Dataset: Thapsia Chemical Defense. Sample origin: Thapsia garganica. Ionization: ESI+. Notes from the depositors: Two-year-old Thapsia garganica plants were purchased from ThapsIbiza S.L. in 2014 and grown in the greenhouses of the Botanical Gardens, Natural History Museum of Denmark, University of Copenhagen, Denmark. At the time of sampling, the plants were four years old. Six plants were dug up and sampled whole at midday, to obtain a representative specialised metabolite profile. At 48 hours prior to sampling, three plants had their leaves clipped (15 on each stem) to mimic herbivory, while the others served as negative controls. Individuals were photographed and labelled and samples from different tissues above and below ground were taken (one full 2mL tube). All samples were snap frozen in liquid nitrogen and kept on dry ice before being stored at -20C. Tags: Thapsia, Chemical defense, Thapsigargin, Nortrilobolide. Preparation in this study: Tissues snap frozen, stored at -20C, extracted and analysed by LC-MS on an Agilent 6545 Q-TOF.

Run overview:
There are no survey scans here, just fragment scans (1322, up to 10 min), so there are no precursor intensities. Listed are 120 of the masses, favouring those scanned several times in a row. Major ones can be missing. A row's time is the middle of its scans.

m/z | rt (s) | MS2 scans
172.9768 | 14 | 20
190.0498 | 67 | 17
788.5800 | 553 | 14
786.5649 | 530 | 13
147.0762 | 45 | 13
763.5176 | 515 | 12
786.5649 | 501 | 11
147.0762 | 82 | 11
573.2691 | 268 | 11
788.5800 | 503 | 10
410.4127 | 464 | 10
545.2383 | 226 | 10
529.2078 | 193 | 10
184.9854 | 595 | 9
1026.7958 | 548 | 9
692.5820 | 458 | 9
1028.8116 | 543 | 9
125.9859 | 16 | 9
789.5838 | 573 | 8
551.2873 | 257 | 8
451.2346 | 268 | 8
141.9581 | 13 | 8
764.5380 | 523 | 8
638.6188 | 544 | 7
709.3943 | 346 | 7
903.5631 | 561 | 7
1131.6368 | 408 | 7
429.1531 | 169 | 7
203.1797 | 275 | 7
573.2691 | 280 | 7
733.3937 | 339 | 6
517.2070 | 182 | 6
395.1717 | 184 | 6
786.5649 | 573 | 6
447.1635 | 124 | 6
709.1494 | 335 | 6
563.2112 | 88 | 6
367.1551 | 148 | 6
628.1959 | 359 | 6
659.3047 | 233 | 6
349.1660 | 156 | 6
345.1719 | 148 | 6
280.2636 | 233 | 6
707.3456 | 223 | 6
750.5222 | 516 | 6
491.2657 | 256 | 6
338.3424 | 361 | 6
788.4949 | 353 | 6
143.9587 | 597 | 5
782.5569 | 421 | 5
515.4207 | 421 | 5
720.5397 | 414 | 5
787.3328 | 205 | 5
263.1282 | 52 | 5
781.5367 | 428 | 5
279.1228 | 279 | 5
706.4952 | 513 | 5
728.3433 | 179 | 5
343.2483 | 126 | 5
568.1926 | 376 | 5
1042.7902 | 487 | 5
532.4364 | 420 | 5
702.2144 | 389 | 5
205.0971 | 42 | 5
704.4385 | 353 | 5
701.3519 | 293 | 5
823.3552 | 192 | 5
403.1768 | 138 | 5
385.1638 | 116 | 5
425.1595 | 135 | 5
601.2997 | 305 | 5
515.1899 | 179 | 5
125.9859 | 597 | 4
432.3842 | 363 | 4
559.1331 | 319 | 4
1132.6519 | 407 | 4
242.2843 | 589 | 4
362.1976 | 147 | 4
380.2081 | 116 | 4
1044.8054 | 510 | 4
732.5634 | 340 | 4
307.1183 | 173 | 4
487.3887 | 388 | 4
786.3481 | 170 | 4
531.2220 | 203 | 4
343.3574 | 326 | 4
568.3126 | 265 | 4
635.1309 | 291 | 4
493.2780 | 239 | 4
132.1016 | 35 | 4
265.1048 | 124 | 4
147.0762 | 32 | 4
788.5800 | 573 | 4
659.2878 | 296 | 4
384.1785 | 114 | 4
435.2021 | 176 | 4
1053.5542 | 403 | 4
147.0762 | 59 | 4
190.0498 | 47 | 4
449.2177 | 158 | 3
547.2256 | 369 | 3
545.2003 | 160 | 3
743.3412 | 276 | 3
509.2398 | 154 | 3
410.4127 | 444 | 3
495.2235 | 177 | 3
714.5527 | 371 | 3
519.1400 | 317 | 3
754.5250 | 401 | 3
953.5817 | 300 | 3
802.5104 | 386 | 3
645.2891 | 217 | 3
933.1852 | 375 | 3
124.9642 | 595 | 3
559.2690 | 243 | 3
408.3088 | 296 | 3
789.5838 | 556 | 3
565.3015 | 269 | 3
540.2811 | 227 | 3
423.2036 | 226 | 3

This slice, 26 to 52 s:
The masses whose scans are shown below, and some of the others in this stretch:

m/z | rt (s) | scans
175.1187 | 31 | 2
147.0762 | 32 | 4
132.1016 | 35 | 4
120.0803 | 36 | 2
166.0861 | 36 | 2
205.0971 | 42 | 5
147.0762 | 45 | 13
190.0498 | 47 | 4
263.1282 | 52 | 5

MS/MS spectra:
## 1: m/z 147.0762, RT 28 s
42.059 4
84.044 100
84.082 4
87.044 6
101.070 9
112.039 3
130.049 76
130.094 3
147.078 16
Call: Best structure, with high confidence: Glutamine, NC(=O)CCC(N)C(=O)O (C5H10N2O3, [M+H]+). (p = 0.90).
Ranked candidates for C5H10N2O3 [M+H]+: Glutamine, NC(=O)CCC(N)C(=O)O 0.90; something else 0.10
Peaks: m/z 84.044 C4H6NO+ loss of CH5NO2; m/z 87.044 C4H7O2+ loss of CH4N2O; m/z 101.070 C4H9N2O+ loss of CH2O2; m/z 130.049 C5H8NO3+ loss of NH3; m/z 147.078 precursor

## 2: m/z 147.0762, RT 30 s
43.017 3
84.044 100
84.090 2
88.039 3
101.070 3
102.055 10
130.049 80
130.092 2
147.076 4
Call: Best structure, with high confidence: Glutamine, NC(=O)CCC(N)C(=O)O (C5H10N2O3, [M+H]+). (p = 0.91).
Ranked candidates for C5H10N2O3 [M+H]+: Glutamine, NC(=O)CCC(N)C(=O)O 0.91; something else 0.09
Peaks: m/z 84.044 C4H6NO+ loss of CH5NO2; m/z 102.055 C4H8NO2+ loss of CH3NO; m/z 130.049 C5H8NO3+ loss of NH3; m/z 147.076 precursor

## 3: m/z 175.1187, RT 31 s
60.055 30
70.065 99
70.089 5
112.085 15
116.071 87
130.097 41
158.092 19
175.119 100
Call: Arginine, C6H14N4O2, [M+H]+, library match (level 2). SMILES N=C(N)NCCCC(N)C(=O)O.
Peaks: m/z 70.065 C4H8N+; m/z 116.071 C5H10NO2+ loss of CH5N3; m/z 130.097 C5H12N3O+ loss of CH3NO; m/z 158.092 C6H12N3O2+ loss of NH3; m/z 175.119 precursor

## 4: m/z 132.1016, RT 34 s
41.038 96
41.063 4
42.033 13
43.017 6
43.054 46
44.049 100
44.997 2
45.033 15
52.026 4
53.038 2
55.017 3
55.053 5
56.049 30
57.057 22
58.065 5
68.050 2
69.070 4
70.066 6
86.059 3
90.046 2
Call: Ion C6H14NO2+, likely [M+H]+ of C6H13NO2; structure open. (p = 0.86).
Ranked candidates for C6H13NO2 [M+H]+: Leucine, CC(C)CC(N)C(=O)O 0.15; Norleucine, CCCCC(N)C(=O)O 0.06; something else 0.79
Peaks: m/z 41.038 C3H5+ loss of C3H9NO2; m/z 42.033 C2H4N+ loss of C4H10O2; m/z 43.017 C2H3O+ loss of C4H11NO; m/z 43.054 C3H7+ loss of C3H7NO2; m/z 44.049 C2H6N+ loss of C4H8O2; m/z 45.033 C2H5O+ loss of C4H9NO; m/z 55.053 C4H7+ loss of C2H7NO2; m/z 56.049 C3H6N+ loss of C3H8O2; m/z 58.065 C3H8N+ loss of C3H6O2; m/z 69.070 C5H9+ loss of CH5NO2; m/z 70.066 C4H8N+ loss of C2H6O2

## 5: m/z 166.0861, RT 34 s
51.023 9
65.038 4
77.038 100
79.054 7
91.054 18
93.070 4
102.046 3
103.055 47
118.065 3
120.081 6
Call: Neutral formula C9H11NO2 ([M+H]+); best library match Phenylalanine, SMILES NC(Cc1ccccc1)C(=O)O.
Peaks: m/z 51.023 C4H3+; m/z 65.038 C5H5+; m/z 77.038 C6H5+ phenyl; m/z 79.054 C6H7+ loss of C3H5NO2; m/z 91.054 C7H7+ benzyl/tropylium; m/z 93.070 C7H9+ loss of C2H3NO2; m/z 103.055 C8H7+ loss of CH5NO2; m/z 118.065 C8H8N+ loss of CH4O2; m/z 120.081 C8H10N+ phenylalanine immonium

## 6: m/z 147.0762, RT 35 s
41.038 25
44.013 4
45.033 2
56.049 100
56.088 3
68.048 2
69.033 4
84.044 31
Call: C5H10N2O3, [M+H]+: Glutamine or an isomer (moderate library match). C(CC(=N)O)C(N)C(=O)O.
Peaks: m/z 41.038 C3H5+; m/z 44.013 CH2NO+; m/z 56.049 C3H6N+ loss of C2H5NO3; m/z 69.033 C4H5O+ loss of CH6N2O2; m/z 84.044 C4H6NO+ loss of CH5NO2

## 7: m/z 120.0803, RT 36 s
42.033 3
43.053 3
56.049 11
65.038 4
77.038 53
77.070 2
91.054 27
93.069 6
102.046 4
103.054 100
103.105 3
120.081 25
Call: Composition C8H10N+; not identified further. (p = 1.00).
Peaks: m/z 56.049 C3H6N+ loss of C5H4; m/z 65.038 C5H5+ loss of C3H5N; m/z 77.038 C6H5+ loss of C2H5N; m/z 91.054 C7H7+ loss of CH3N; m/z 93.069 C7H9+ loss of HCN; m/z 103.054 C8H7+ loss of NH3; m/z 120.081 precursor

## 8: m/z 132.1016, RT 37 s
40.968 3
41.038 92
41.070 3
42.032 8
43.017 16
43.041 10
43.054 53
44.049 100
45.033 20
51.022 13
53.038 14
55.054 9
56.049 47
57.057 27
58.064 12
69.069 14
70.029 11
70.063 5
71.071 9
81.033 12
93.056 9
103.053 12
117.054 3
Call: Ion C6H14NO2+, likely [M+H]+ of C6H13NO2; structure open. (p = 0.83).
Ranked candidates for C6H13NO2 [M+H]+: Leucine, CC(C)CC(N)C(=O)O 0.14; Norleucine, CCCCC(N)C(=O)O 0.06; something else 0.80
Peaks: m/z 41.038 C3H5+ loss of C3H9NO2; m/z 42.032 C2H4N+ loss of C4H10O2; m/z 43.017 C2H3O+ loss of C4H11NO; m/z 43.054 C3H7+ loss of C3H7NO2; m/z 44.049 C2H6N+ loss of C4H8O2; m/z 45.033 C2H5O+ loss of C4H9NO; m/z 51.022 C4H3+; m/z 53.038 C4H5+; m/z 55.054 C4H7+ loss of C2H7NO2; m/z 56.049 C3H6N+ loss of C3H8O2; m/z 58.064 C3H8N+ loss of C3H6O2; m/z 69.069 C5H9+ loss of CH5NO2; m/z 70.029 C3H4NO+

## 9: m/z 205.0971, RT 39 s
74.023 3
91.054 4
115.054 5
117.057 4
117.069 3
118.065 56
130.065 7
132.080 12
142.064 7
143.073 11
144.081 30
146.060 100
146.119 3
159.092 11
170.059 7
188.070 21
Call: Level 2: Tryptophan | C11H12N2O2 | [M+H]+ | NC(Cc1c[nH]c2ccccc12)C(=O)O.
Peaks: m/z 74.023 C2H4NO2+; m/z 91.054 C7H7+; m/z 115.054 C9H7+ loss of C2H6N2O2; m/z 117.069 C9H9+ loss of C2H4N2O2; m/z 118.065 C8H8N+ loss of C3H5NO2; m/z 130.065 C9H8N+ indolylmethyl (quinolinium); m/z 132.080 C9H10N+ loss of C2H3NO2; m/z 142.064 C10H8N+ loss of CH5NO2; m/z 143.073 C10H9N+•; m/z 144.081 C10H10N+ loss of CH3NO2; m/z 146.060 C9H8NO+ loss of C2H5NO; m/z 159.092 C10H11N2+ tryptophan immonium; m/z 170.059 C11H8NO+ loss of H2O + NH3; m/z 188.070 C11H10NO2+ loss of NH3

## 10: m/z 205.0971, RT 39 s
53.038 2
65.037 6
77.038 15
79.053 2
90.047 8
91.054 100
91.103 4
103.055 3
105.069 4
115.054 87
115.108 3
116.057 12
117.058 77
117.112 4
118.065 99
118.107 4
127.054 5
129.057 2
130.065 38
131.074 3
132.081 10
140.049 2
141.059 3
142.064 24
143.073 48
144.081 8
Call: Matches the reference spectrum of Tryptophan. Formula C11H12N2O2, ion [M+H]+, structure NC(Cc1c[nH]c2ccccc12)C(=O)O. Stereochemistry is not determined.
Peaks: m/z 65.037 C5H5+; m/z 77.038 C6H5+ phenyl; m/z 79.053 C6H7+; m/z 91.054 C7H7+; m/z 103.055 C8H7+; m/z 105.069 C8H9+; m/z 115.054 C9H7+ loss of C2H6N2O2; m/z 117.058 C8H7N+•; m/z 118.065 C8H8N+ loss of C3H5NO2; m/z 127.054 C10H7+ loss of CH6N2O2; m/z 130.065 C9H8N+ indolylmethyl (quinolinium); m/z 132.081 C9H10N+ loss of C2H3NO2; m/z 140.049 C10H6N+; m/z 142.064 C10H8N+ loss of CH5NO2; m/z 143.073 C10H9N+•; m/z 144.081 C10H10N+ loss of CH3NO2

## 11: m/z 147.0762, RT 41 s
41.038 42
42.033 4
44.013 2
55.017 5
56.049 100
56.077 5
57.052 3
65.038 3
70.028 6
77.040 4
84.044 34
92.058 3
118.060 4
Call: C5H10N2O3, [M+H]+: Glutamine or an isomer (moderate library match). N=C(O)CCC(N)C(=O)O.
Peaks: m/z 41.038 C3H5+; m/z 44.013 CH2NO+; m/z 56.049 C3H6N+ loss of C2H5NO3; m/z 84.044 C4H6NO+ loss of CH5NO2

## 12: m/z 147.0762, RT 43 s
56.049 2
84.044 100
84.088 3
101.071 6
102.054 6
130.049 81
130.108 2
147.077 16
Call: Best structure, with high confidence: Glutamine, NC(=O)CCC(N)C(=O)O (C5H10N2O3, [M+H]+). (p = 0.91).
Ranked candidates for C5H10N2O3 [M+H]+: Glutamine, NC(=O)CCC(N)C(=O)O 0.91; something else 0.09
Peaks: m/z 84.044 C4H6NO+ loss of CH5NO2; m/z 101.071 C4H9N2O+ loss of CH2O2; m/z 102.054 C4H8NO2+ loss of CH3NO; m/z 130.049 C5H8NO3+ loss of NH3; m/z 147.077 precursor

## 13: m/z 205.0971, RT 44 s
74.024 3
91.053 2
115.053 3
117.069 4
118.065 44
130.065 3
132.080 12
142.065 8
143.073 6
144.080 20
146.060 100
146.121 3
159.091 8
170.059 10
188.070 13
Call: Level 2: Tryptophan | C11H12N2O2 | [M+H]+ | NC(Cc1c[nH]c2ccccc12)C(=O)O.
Peaks: m/z 74.024 C2H4NO2+; m/z 91.053 C7H7+; m/z 115.053 C9H7+ loss of C2H6N2O2; m/z 117.069 C9H9+ loss of C2H4N2O2; m/z 118.065 C8H8N+ loss of C3H5NO2; m/z 130.065 C9H8N+ indolylmethyl (quinolinium); m/z 132.080 C9H10N+ loss of C2H3NO2; m/z 142.065 C10H8N+ loss of CH5NO2; m/z 144.080 C10H10N+ loss of CH3NO2; m/z 146.060 C9H8NO+ loss of C2H5NO; m/z 159.091 C10H11N2+ tryptophan immonium; m/z 170.059 C11H8NO+ loss of H2O + NH3; m/z 188.070 C11H10NO2+ loss of NH3

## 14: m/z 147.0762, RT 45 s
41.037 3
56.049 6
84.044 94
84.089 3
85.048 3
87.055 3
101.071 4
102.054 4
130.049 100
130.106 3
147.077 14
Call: Neutral formula C5H10N2O3 ([M+H]+); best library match Glutamine, SMILES N=C(O)CCC(N)C(=O)O. A positional isomer or stereoisomer could give the same spectrum.
Peaks: m/z 56.049 C3H6N+ loss of C2H5NO3; m/z 84.044 C4H6NO+ loss of CH5NO2; m/z 101.071 C4H9N2O+ loss of CH2O2; m/z 102.054 C4H8NO2+ loss of CH3NO; m/z 130.049 C5H8NO3+ loss of NH3; m/z 147.077 precursor

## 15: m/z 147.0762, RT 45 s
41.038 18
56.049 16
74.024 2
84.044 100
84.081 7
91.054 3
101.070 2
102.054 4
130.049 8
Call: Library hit: Glutamine; C5H10N2O3; [M+H]+; N=C(O)CCC(N)C(=O)O. A positional isomer or stereoisomer could give the same spectrum.
Peaks: m/z 41.038 C3H5+; m/z 56.049 C3H6N+ loss of C2H5NO3; m/z 84.044 C4H6NO+ loss of CH5NO2; m/z 130.049 C5H8NO3+ loss of NH3

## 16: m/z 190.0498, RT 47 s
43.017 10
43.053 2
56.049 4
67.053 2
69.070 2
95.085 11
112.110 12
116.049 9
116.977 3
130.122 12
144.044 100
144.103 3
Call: Ion C10H8NO3+, likely [M+H]+ of C10H7NO3; structure open. (p = 0.93).
Ranked candidates for C10H7NO3 [M+H]+: 3-Indoleglyoxylic acid, O=C(O)C(=O)c1c[nH]c2ccccc12 0.17; Kynurenic acid, O=C(O)c1cc(=O)c2ccccc2[nH]1 0.11; 8-hydroxy-2-quinolinecarboxylic acid, O=C(O)c1ccc2cccc(O)c2n1 0.03; something else 0.69
Peaks: m/z 43.017 C2H3O+; m/z 116.049 C8H6N+ loss of C2H2O3; m/z 144.044 C9H6NO+ loss of CH2O2

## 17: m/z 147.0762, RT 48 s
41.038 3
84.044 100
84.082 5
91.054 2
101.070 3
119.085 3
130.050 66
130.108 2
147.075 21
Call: [M+H]+ of Glutamine (C5H10N2O3); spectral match. N=C(O)CCC(N)C(=O)O.
Peaks: m/z 84.044 C4H6NO+ loss of CH5NO2; m/z 101.070 C4H9N2O+ loss of CH2O2; m/z 130.050 C5H8NO3+ loss of NH3; m/z 147.075 precursor

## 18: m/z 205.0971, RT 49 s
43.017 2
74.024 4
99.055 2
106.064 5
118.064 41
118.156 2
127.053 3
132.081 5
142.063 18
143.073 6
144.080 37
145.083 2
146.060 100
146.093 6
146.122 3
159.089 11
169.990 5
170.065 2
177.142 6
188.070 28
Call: Neutral formula C11H12N2O2 ([M+H]+); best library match Tryptophan, SMILES NC(Cc1c[nH]c2ccccc12)C(=O)O.
Peaks: m/z 118.064 C8H8N+ loss of C3H5NO2; m/z 132.081 C9H10N+ loss of C2H3NO2; m/z 144.080 C10H10N+ loss of CH3NO2; m/z 146.060 C9H8NO+ loss of C2H5NO; m/z 188.070 C11H10NO2+ loss of NH3

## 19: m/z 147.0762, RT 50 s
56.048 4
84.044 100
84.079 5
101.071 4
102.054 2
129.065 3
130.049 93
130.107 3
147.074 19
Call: C5H10N2O3, seen as [M+H]+. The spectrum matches Glutamine, N=C(O)CCC(N)C(=O)O (MSI level 2).
Peaks: m/z 56.048 C3H6N+ loss of C2H5NO3; m/z 84.044 C4H6NO+ loss of CH5NO2; m/z 101.071 C4H9N2O+ loss of CH2O2; m/z 102.054 C4H8NO2+ loss of CH3NO; m/z 130.049 C5H8NO3+ loss of NH3

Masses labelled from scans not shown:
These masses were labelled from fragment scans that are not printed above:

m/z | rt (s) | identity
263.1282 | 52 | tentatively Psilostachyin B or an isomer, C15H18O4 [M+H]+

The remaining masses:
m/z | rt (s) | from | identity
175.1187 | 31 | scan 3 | putatively Arginine, C6H14N4O2 [M+H]+
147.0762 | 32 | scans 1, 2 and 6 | Glutamine, C5H10N2O3 [M+H]+
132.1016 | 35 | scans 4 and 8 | probably C6H13NO2 [M+H]+
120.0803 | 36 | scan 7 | C8H10N+
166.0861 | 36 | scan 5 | putatively Phenylalanine, C9H11NO2 [M+H]+
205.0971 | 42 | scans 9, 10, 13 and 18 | putatively Tryptophan, C11H12N2O2 [M+H]+
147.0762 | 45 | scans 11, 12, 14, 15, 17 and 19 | Glutamine, C5H10N2O3 [M+H]+
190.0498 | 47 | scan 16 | probably C10H7NO3 [M+H]+